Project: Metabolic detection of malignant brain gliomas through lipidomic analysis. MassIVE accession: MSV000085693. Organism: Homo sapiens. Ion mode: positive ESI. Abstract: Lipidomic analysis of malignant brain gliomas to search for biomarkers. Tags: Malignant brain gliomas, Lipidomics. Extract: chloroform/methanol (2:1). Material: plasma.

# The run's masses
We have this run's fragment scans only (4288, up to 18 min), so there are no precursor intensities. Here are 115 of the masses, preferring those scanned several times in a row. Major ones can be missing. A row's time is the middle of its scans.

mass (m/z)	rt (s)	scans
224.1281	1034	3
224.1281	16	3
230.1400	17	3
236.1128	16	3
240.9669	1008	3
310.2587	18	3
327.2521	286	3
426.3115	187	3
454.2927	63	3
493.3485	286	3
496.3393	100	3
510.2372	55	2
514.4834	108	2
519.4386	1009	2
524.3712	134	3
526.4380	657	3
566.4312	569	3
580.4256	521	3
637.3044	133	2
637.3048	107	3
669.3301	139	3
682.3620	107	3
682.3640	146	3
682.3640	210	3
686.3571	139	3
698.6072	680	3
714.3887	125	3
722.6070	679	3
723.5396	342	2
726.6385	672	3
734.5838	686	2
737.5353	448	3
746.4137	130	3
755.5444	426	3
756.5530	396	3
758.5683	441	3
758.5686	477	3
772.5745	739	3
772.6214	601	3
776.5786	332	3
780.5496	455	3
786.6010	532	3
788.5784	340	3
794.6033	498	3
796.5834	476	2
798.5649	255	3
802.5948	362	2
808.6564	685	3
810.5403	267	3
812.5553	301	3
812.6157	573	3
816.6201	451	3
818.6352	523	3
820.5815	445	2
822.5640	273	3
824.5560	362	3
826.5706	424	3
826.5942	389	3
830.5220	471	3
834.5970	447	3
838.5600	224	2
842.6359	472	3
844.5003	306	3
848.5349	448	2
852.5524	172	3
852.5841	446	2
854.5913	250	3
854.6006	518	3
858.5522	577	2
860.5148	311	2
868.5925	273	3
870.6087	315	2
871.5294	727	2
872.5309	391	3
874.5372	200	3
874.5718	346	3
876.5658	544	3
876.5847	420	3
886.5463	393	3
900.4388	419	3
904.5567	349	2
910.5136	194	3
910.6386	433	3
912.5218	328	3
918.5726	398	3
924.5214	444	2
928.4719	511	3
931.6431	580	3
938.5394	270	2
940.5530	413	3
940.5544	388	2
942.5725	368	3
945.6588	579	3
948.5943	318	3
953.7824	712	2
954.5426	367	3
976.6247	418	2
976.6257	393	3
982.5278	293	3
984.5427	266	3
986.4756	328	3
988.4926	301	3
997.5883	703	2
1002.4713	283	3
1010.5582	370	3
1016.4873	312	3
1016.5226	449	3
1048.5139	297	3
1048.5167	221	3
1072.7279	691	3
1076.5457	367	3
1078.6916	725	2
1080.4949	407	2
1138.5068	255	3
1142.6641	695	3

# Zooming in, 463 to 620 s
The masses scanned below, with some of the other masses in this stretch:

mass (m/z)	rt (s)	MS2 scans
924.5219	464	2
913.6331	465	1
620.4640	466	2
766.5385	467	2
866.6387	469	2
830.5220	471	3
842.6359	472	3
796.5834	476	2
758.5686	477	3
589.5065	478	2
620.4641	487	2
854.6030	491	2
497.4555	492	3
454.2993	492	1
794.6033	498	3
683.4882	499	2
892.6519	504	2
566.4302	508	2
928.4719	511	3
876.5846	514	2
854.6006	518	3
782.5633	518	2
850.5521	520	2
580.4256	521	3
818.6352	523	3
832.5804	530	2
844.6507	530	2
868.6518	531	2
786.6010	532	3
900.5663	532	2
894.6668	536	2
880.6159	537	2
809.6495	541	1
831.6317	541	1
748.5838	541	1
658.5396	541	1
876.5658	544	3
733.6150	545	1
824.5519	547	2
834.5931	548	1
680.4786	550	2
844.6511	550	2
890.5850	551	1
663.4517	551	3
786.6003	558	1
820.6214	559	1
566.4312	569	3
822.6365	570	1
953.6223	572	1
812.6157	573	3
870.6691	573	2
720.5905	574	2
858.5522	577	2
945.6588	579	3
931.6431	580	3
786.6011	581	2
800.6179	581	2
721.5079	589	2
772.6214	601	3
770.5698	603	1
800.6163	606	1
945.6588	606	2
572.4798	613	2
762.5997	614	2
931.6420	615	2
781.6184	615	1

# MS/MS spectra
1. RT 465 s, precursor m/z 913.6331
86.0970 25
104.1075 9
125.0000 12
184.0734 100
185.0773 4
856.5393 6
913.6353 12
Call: Low-mass fragments fit 104.1075 C5H14NO+, 86.0970 C5H12N+.

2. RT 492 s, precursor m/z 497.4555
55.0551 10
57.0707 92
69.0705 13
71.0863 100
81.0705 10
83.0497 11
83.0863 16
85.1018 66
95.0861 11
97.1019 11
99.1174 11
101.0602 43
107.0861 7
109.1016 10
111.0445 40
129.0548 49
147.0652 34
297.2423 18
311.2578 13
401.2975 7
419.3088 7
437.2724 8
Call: Composition C31H61O4+; not identified further. This scan alone may not settle the call. Confidence 0.96.
Assigned peaks: m/z 55.0551 C4H7+ | m/z 57.0707 C4H9+ | m/z 69.0705 C5H9+ | m/z 71.0863 C5H11+ | m/z 81.0705 C6H9+ | m/z 83.0497 C5H7O+ | m/z 83.0863 C6H11+ | m/z 85.1018 C6H13+ | m/z 95.0861 C7H11+ | m/z 97.1019 C7H13+ | m/z 99.1174 C7H15+ | m/z 101.0602 C5H9O2+ | m/z 107.0861 C8H11+ | m/z 109.1016 C8H13+ | m/z 111.0445 C6H7O2+ | m/z 129.0548 C6H9O3+ | m/z 147.0652 C6H11O4+ | m/z 297.2423 C18H33O3+ | m/z 311.2578 C19H35O3+

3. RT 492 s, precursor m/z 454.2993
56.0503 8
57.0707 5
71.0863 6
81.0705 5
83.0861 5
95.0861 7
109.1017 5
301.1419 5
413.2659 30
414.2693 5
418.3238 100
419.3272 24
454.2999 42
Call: Ion formula probably C27H46Cl2N+. Confidence 0.68.
Assigned peaks: m/z 56.0503 C3H6N+ | m/z 57.0707 C4H9+ | m/z 71.0863 C5H11+ | m/z 81.0705 C6H9+ | m/z 83.0861 C6H11+ | m/z 95.0861 C7H11+ | m/z 109.1017 C8H13+ | m/z 418.3238 C27H45ClN+ | m/z 454.2999 precursor

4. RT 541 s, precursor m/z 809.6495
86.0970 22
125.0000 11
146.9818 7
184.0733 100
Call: Likely the lipid SM 42:4;O2 (C47H89N2O6P, [M+H]+). This ion alone may not settle the call. Confidence 0.87.
Assigned peaks: m/z 86.0970 C5H12N+ | m/z 125.0000 C2H6O4P+

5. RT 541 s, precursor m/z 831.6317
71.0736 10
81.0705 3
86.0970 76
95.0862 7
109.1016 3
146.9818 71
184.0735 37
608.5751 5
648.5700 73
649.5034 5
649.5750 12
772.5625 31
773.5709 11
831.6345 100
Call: Elutes with scan 4, and the two masses fit one molecule, C47H89N2O6P, as [M+H]+ there and [M+Na]+ here. The ion is then C47H89N2NaO6P+.
Assigned peaks: m/z 81.0705 C6H9+ | m/z 86.0970 C5H12N+ | m/z 95.0862 C7H11+ | m/z 109.1016 C8H13+ | m/z 146.9818 C2H5NaO4P+ | m/z 649.5034 C36H71N2NaO4P+ | m/z 772.5625 C44H80NNaO6P+ | m/z 773.5709 C44H81NNaO6P+• | m/z 831.6345 precursor

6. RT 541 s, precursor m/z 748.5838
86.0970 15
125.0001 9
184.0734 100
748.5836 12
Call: phosphatidylcholine; PC 33:0; C41H82NO8P; [M+H]+. Only the total of carbons and double bonds is known.
Assigned peaks: m/z 86.0970 C5H12N+ | m/z 125.0001 C2H6O4P+ | m/z 748.5836 precursor

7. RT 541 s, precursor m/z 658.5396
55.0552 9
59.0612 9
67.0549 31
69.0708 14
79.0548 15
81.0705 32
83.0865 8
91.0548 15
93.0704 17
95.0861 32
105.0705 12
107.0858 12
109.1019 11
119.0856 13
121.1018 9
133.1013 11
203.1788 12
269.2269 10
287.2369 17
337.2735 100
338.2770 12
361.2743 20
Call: Likely formula C41H68O5 ([M+NH4]+, ion C41H72NO5+). Confidence 1.00.
Assigned peaks: m/z 55.0552 C4H7+ | m/z 67.0549 C5H7+ | m/z 69.0708 C5H9+ | m/z 79.0548 C6H7+ | m/z 81.0705 C6H9+ | m/z 83.0865 C6H11+ | m/z 91.0548 C7H7+ | m/z 93.0704 C7H9+ | m/z 95.0861 C7H11+ | m/z 105.0705 C8H9+ | m/z 107.0858 C8H11+ | m/z 109.1019 C8H13+ | m/z 119.0856 C9H11+ | m/z 121.1018 C9H13+ | m/z 133.1013 C10H13+ | m/z 203.1788 C15H23+ | m/z 269.2269 C20H29+ | m/z 287.2369 C20H31O+ | m/z 337.2735 C21H37O3+ | m/z 361.2743 C23H37O3+

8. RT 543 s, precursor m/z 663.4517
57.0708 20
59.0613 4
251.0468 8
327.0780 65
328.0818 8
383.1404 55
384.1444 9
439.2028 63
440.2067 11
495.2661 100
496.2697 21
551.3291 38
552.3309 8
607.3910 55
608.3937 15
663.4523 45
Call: Level 2: Tris(2,4-di-tert-butylphenyl)phosphate | C42H63O4P | [M+H]+ | CC(C)(C)c1ccc(OP(=O)(Oc2ccc(C(C)(C)C)cc2C(C)(C)C)Oc2ccc(C(C)(C)C)cc2C(C)(C)C)c(C(C)(C)C)c1.
Assigned peaks: m/z 327.0780 C18H16O4P+ | m/z 383.1404 C22H24O4P+ | m/z 439.2028 C26H32O4P+ | m/z 495.2661 C30H40O4P+ | m/z 551.3291 C34H48O4P+ | m/z 607.3910 C38H56O4P+ | m/z 663.4523 precursor

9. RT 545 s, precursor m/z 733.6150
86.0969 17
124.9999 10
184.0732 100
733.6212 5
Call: Likely formula C41H85N2O6P ([M+H]+, ion C41H86N2O6P+). This scan alone may not settle the call. Confidence 0.83.
Assigned peaks: m/z 86.0969 C5H12N+ | m/z 124.9999 C2H6O4P+ | m/z 733.6212 precursor

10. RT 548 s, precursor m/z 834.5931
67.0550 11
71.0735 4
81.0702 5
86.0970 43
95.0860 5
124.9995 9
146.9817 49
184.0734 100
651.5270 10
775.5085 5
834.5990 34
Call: Lipid PC 40:6 (C48H84NO8P, [M+H]+); chains and positions are not fixed. Confidence 0.96.
Assigned peaks: m/z 67.0550 C5H7+ | m/z 81.0702 C6H9+ | m/z 86.0970 C5H12N+ | m/z 95.0860 C7H11+ | m/z 124.9995 C2H6O4P+ | m/z 834.5990 precursor

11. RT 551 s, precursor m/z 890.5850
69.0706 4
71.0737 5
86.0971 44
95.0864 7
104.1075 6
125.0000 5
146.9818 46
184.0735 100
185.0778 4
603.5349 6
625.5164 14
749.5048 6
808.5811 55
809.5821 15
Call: Low-mass fragments fit 104.1075 C5H14NO+, 95.0864 C7H11+, 86.0971 C5H12N+.

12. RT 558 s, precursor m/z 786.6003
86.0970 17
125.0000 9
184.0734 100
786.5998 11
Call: Lipid: PC 36:2 (C44H84NO8P, [M+H]+).
Assigned peaks: m/z 86.0970 C5H12N+ | m/z 125.0000 C2H6O4P+ | m/z 786.5998 precursor

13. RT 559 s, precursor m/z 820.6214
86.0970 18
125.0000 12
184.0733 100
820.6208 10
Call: Level 3: PC O-40:6 | C48H86NO7P | [M+H]+.
Assigned peaks: m/z 86.0970 C5H12N+ | m/z 125.0000 C2H6O4P+ | m/z 820.6208 precursor

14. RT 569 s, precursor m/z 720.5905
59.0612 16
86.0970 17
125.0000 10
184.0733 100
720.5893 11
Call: Lipid: PC O-32:0 (C40H82NO7P, [M+H]+).
Assigned peaks: m/z 86.0970 C5H12N+ | m/z 125.0000 C2H6O4P+ | m/z 720.5893 precursor

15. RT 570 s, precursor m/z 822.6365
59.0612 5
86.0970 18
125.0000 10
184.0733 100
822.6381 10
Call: Level 3: PC O-40:5 | C48H88NO7P | [M+H]+.
Assigned peaks: m/z 86.0970 C5H12N+ | m/z 125.0000 C2H6O4P+ | m/z 822.6381 precursor

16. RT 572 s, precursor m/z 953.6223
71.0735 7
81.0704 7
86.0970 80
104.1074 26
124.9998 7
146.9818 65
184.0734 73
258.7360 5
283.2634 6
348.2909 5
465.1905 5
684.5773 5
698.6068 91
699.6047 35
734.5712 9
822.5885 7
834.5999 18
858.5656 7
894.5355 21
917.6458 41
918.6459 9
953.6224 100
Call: Neutral losses: HCl to 917.6458. Low-mass fragments fit 104.1074 C5H14NO+, 86.0970 C5H12N+, 81.0704 C6H9+. Often a marker: 104.1074 (choline); isomers are possible.

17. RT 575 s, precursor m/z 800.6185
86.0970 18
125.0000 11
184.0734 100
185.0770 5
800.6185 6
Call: Composition C45H87NO8P+; not identified further. Confidence 1.00. Class: Glycerophospholipids.
Assigned peaks: m/z 86.0970 C5H12N+ | m/z 125.0000 C2H6O4P+ | m/z 800.6185 precursor

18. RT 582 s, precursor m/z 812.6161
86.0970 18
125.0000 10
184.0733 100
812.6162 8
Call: phosphatidylcholine; PC 38:3; C46H86NO8P; [M+H]+. Sum composition; the individual chains are not resolved.
Assigned peaks: m/z 86.0970 C5H12N+ | m/z 125.0000 C2H6O4P+ | m/z 812.6162 precursor

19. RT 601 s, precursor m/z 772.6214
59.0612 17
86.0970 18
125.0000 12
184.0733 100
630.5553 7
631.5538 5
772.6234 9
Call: Lipid: PC O-36:2 (C44H86NO7P, [M+H]+).
Assigned peaks: m/z 86.0970 C5H12N+ | m/z 125.0000 C2H6O4P+ | m/z 772.6234 precursor

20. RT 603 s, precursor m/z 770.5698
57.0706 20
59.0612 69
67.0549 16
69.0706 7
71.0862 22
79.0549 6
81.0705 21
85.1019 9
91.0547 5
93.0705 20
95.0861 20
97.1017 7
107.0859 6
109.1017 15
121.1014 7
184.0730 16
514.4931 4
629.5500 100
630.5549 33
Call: Composition C43H81NO8P+; not identified further. Confidence 0.98.
Assigned peaks: m/z 57.0706 C4H9+ | m/z 67.0549 C5H7+ | m/z 69.0706 C5H9+ | m/z 71.0862 C5H11+ | m/z 79.0549 C6H7+ | m/z 81.0705 C6H9+ | m/z 85.1019 C6H13+ | m/z 91.0547 C7H7+ | m/z 93.0705 C7H9+ | m/z 95.0861 C7H11+ | m/z 97.1017 C7H13+ | m/z 107.0859 C8H11+ | m/z 109.1017 C8H13+ | m/z 121.1014 C9H13+ | m/z 629.5500 C41H73O4+

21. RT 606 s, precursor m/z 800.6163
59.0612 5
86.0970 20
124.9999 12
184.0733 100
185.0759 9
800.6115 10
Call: Composition C45H87NO8P+; not identified further. Confidence 1.00.
Assigned peaks: m/z 86.0970 C5H12N+ | m/z 124.9999 C2H6O4P+ | m/z 800.6115 precursor

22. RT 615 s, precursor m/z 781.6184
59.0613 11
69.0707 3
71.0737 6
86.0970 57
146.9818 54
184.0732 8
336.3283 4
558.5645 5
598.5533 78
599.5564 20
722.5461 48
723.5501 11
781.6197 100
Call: Composition C43H87N2NaO6P+; not identified further. Confidence 0.92.
Assigned peaks: m/z 59.0613 C2H7N2+ | m/z 69.0707 C5H9+ | m/z 86.0970 C5H12N+ | m/z 146.9818 C2H5NaO4P+ | m/z 336.3283 C22H42NO+ | m/z 558.5645 C38H72NO+ | m/z 722.5461 C40H78NNaO6P+ | m/z 781.6197 precursor

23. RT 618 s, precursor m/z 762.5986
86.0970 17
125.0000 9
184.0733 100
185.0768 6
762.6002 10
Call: Level 3: PC 34:0 | C42H84NO8P | [M+H]+.
Assigned peaks: m/z 86.0970 C5H12N+ | m/z 125.0000 C2H6O4P+ | m/z 762.6002 precursor

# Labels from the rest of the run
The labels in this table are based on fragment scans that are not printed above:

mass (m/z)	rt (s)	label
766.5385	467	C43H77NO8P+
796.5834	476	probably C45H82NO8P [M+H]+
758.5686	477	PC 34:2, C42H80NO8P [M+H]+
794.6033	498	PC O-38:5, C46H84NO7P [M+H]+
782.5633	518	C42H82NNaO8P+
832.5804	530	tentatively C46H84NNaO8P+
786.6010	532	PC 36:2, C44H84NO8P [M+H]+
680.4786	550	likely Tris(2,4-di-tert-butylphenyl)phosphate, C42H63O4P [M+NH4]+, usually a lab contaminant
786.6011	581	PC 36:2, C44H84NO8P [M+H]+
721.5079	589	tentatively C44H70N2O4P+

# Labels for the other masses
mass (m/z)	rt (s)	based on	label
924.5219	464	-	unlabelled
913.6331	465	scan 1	unlabelled
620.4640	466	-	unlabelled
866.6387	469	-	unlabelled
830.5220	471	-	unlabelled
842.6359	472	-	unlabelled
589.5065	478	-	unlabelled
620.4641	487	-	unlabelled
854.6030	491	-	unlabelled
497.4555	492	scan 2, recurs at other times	probably C31H61O4+ (perhaps background, or a peak's tail)
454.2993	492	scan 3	tentatively C27H46Cl2N+
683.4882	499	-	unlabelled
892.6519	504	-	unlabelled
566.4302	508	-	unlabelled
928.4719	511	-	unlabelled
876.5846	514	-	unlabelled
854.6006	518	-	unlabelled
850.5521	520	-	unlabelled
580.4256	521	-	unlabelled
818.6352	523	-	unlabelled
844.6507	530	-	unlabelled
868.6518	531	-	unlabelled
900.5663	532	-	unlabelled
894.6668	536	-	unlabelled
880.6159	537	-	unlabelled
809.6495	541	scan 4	likely SM 42:4;O2, C47H89N2O6P [M+H]+
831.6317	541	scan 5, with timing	probably [M+Na]+ of the molecule that gives 809.6495 (likely SM 42:4;O2)
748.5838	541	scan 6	PC 33:0, C41H82NO8P [M+H]+
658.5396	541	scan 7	probably C41H68O5 [M+NH4]+
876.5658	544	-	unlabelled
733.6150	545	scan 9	probably C41H85N2O6P [M+H]+
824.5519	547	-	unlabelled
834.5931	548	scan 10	PC 40:6, C48H84NO8P [M+H]+
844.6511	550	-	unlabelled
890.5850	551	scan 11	unlabelled
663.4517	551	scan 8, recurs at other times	putatively Tris(2,4-di-tert-butylphenyl)phosphate, C42H63O4P [M+H]+, usually a lab contaminant (perhaps background, or a peak's tail)
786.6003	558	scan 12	PC 36:2, C44H84NO8P [M+H]+
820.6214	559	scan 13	PC O-40:6, C48H86NO7P [M+H]+
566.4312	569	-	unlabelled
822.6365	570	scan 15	PC O-40:5, C48H88NO7P [M+H]+
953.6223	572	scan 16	unlabelled
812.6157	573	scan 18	PC 38:3, C46H86NO8P [M+H]+
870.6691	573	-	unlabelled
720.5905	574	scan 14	PC O-32:0, C40H82NO7P [M+H]+
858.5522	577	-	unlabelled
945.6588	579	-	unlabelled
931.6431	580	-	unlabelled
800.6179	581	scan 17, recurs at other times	C45H87NO8P+ (perhaps background, or a peak's tail)
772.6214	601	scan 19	PC O-36:2, C44H86NO7P [M+H]+
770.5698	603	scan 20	C43H81NO8P+
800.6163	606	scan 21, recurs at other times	C45H87NO8P+ (perhaps background, or a peak's tail)
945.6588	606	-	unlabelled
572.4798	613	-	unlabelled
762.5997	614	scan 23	PC 34:0, C42H84NO8P [M+H]+
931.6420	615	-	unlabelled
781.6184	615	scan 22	C43H87N2NaO6P+

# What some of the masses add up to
- At 541 s, 2 masses probably come from one molecule, likely SM 42:4;O2 (C47H89N2O6P): 809.6495 [M+H]+ and 831.6317 [M+Na]+.